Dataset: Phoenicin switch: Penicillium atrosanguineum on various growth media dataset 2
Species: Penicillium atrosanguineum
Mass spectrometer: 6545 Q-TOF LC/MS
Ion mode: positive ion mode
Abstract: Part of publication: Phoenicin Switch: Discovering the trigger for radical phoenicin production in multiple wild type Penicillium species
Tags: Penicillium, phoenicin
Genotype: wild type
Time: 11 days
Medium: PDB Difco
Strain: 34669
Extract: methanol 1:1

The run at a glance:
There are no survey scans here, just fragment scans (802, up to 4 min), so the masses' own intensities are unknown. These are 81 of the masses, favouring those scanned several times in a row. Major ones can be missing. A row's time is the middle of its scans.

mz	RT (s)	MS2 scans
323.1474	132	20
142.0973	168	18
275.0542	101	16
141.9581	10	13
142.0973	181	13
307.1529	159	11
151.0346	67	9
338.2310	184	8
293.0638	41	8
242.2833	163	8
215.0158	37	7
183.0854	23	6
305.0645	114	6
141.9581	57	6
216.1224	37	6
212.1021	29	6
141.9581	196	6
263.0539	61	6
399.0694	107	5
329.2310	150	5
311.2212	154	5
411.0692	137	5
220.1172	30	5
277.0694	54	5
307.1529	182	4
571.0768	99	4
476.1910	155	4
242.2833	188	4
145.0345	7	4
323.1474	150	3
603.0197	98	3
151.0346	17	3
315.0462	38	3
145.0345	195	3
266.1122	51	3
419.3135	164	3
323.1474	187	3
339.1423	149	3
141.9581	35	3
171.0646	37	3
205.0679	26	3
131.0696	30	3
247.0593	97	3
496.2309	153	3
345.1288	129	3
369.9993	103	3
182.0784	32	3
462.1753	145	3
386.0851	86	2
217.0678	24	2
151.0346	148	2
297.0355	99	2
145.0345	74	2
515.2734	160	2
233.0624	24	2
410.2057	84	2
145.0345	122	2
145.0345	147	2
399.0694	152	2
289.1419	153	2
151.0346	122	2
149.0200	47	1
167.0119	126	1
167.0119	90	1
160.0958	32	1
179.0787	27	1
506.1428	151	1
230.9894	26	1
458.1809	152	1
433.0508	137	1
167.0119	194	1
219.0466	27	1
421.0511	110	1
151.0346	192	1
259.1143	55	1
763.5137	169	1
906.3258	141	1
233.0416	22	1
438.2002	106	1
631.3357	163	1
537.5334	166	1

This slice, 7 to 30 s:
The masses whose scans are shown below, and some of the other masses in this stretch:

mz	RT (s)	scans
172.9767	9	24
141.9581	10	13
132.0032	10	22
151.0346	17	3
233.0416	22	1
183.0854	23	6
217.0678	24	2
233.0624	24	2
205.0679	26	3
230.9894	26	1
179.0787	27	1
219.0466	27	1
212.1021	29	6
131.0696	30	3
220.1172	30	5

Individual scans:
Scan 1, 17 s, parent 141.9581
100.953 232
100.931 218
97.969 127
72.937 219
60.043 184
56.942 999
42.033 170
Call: Reads as inorganic or metal-containing ion.

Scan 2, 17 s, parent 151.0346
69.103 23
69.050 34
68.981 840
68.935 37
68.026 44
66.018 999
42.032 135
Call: Reads as inorganic or metal-containing ion. A better scan would help confirm this.

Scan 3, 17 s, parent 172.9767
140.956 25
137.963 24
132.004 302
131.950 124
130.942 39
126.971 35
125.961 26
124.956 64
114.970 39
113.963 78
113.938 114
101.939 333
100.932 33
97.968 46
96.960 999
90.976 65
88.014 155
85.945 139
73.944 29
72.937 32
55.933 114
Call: Reads as inorganic or metal-containing ion.

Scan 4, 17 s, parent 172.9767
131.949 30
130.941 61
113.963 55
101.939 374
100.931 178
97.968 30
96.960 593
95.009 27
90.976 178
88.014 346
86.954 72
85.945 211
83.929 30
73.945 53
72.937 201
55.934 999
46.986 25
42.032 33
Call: Reads as inorganic or metal-containing ion.

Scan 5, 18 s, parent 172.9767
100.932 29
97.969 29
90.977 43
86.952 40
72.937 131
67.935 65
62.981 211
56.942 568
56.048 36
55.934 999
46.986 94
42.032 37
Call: Reads as inorganic or metal-containing ion.

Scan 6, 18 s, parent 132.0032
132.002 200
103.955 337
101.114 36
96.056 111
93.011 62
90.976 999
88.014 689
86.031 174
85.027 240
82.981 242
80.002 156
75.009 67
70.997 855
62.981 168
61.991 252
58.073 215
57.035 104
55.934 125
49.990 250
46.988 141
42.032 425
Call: Reads as inorganic or metal-containing ion. A better scan would help confirm this.

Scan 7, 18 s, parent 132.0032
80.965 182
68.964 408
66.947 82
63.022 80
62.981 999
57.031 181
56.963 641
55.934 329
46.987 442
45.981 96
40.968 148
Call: Reads as inorganic or metal-containing ion. A better scan would help confirm this.

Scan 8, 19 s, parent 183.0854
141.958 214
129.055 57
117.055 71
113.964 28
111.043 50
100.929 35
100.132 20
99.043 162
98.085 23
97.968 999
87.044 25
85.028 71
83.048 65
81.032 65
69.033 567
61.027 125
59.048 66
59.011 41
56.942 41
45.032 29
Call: The ion is C6H15O6+. Much of the strong signal is not assigned to this ion.

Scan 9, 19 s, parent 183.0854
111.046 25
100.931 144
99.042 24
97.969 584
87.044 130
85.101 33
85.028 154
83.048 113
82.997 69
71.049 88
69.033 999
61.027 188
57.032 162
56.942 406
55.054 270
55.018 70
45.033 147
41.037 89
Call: [M+H]+ of C6H14O6; a weak lead is Mannitol, OCC(O)C(O)C(O)C(O)CO or something close to it.
Peak formulas, by exact mass: m/z 41.037 C3H5+ | m/z 45.033 C2H5O+ | m/z 55.018 C3H3O+ | m/z 55.054 C4H7+ | m/z 57.032 C3H5O+ | m/z 61.027 C2H5O2+ | m/z 69.033 C4H5O+ | m/z 71.049 C4H7O+ | m/z 83.048 C5H7O+ | m/z 85.028 C4H5O2+ | m/z 87.044 C4H7O2+

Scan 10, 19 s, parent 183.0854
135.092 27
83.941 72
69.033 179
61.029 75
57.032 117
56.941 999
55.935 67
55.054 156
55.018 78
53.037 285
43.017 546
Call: The ion is C6H15O6+.
Peak formulas, by exact mass: m/z 43.017 C2H3O+ | m/z 53.037 C4H5+ | m/z 55.018 C3H3O+ | m/z 55.054 C4H7+ | m/z 57.032 C3H5O+ | m/z 61.029 C2H5O2+ | m/z 69.033 C4H5O+

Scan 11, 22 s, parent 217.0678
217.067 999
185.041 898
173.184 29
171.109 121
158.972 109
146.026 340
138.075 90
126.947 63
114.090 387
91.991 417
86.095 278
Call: Precursor loses CH4O to 185.041.

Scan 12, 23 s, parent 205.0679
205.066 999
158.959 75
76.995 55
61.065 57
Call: Appears at about the same time as scan 9, and the two masses fit one molecule, C6H14O6, as [M+H]+ there and [M+Na]+ here. That would make the ion C6H14NaO6+.

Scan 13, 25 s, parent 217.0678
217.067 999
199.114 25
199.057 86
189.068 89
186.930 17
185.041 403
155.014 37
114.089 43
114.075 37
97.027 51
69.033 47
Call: Ion C7H14NaO6+, likely [M+Na]+ of C7H14O6; structure open.
Peak formulas, by exact mass: m/z 69.033 C4H5O+ | m/z 185.041 C6H10NaO5+ loss of CH4O | m/z 199.057 C7H12NaO5+ loss of H2O | m/z 217.067 precursor
Structure candidates for C7H14O6 [M+Na]+, most likely first: Methyl beta-galactoside, COC1OC(CO)C(O)C(O)C1O, p=0.05 | methyl alpha-fructofuranoside, COC1(CO)OC(CO)C(O)C1O, p=0.03 | 3-O-Methyl-d-glucose, COC(C(O)C=O)C(O)C(O)CO, p=0.03 | other, p=0.89

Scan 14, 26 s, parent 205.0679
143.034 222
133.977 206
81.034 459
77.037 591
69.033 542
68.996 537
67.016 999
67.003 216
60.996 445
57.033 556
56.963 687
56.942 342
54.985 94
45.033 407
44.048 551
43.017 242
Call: Appears at about the same time as scan 9, and the two masses fit one molecule, C6H14O6, as [M+H]+ there and [M+Na]+ here. [M+Na]+ of C6H14O6; a weak lead is Mannitol, OCC(O)C(O)C(O)C(O)CO or something close to it. Another ion of the same compound would help confirm this.
Peak formulas, by exact mass: m/z 43.017 C2H3O+ | m/z 45.033 C2H5O+ | m/z 57.033 C3H5O+ | m/z 67.016 C2H4NaO+ | m/z 69.033 C4H5O+ | m/z 81.034 C5H5O+

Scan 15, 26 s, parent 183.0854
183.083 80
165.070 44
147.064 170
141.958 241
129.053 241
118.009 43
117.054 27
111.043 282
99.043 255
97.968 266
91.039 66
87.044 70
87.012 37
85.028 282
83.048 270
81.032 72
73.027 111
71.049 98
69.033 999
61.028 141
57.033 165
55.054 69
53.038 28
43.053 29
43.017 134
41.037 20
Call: Tentative: Mannitol (C6H14O6, [M+H]+), OCC(O)C(O)C(O)C(O)CO, or a close isomer.
Peak formulas, by exact mass: m/z 53.038 C4H5+ | m/z 55.054 C4H7+ | m/z 57.033 C3H5O+ | m/z 61.028 C2H5O2+ | m/z 69.033 C4H5O+ | m/z 71.049 C4H7O+ | m/z 73.027 C3H5O2+ | m/z 81.032 C5H5O+ | m/z 83.048 C5H7O+ | m/z 85.028 C4H5O2+ | m/z 87.044 C4H7O2+ | m/z 91.039 C3H7O3+ loss of C3H8O3 | m/z 99.043 C5H7O2+ | m/z 111.043 C6H7O2+ | m/z 117.054 C5H9O3+ | m/z 129.053 C6H9O3+ loss of 3 H2O | m/z 147.064 C6H11O4+ loss of 2 H2O

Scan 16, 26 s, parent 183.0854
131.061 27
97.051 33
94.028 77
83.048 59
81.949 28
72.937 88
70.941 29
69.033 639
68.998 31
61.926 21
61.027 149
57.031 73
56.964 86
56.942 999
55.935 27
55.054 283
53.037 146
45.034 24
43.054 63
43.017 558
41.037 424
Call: The ion is C6H15O6+. Likely class: Organooxygen compounds.
Peak formulas, by exact mass: m/z 41.037 C3H5+ | m/z 43.017 C2H3O+ | m/z 43.054 C3H7+ | m/z 53.037 C4H5+ | m/z 55.054 C4H7+ | m/z 61.027 C2H5O2+ | m/z 69.033 C4H5O+ | m/z 83.048 C5H7O+

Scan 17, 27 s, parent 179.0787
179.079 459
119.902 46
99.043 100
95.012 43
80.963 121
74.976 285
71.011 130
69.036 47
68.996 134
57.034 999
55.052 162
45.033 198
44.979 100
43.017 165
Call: Ion C7H12N2NaO2+, likely [M+Na]+ of C7H12N2O2; structure open. Another ion of the same compound would help confirm this.
Peak formulas, by exact mass: m/z 43.017 C2H3O+ | m/z 45.033 C2H5O+ | m/z 57.034 C3H5O+ | m/z 179.079 precursor

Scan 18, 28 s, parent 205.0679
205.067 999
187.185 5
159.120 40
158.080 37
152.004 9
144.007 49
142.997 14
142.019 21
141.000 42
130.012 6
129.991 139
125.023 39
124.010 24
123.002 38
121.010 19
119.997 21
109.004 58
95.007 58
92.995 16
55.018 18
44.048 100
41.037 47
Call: Appears at about the same time as scan 9, and together they fit one molecule, C6H14O6, as [M+H]+ there and [M+Na]+ here. That would make the ion C6H14NaO6+.

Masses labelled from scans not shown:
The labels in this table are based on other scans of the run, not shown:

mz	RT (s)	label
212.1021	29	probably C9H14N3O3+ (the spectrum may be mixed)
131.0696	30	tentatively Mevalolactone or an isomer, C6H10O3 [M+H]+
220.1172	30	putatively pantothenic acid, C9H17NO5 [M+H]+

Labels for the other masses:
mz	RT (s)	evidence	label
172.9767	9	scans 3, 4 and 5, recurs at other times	probably an inorganic or metal-containing ion (perhaps background, or a peak's tail)
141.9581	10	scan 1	probably an inorganic or metal-containing ion
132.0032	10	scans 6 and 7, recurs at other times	probably an inorganic or metal-containing ion (perhaps background, or a peak's tail)
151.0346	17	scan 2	probably an inorganic or metal-containing ion
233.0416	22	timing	probably [M+K]+ of the molecule that gives 217.0678 (C7H14O6)
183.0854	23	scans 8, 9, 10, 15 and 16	tentatively Mannitol or an isomer, C6H14O6 [M+H]+
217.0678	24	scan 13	probably C7H14O6 [M+Na]+
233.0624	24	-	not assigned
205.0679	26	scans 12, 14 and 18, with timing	probably [M+Na]+ of the molecule that gives 183.0854 (tentatively Mannitol or an isomer)
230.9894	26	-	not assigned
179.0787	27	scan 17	probably C7H12N2O2 [M+Na]+
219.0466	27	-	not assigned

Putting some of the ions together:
- At 23 s, 2 masses probably come from one molecule, tentatively Mannitol or an isomer (C6H14O6): 183.0854 [M+H]+ and 205.0679 [M+Na]+.
- At 24 s, 2 masses probably come from one molecule, C7H14O6: 217.0678 [M+Na]+ and 233.0416 [M+K]+.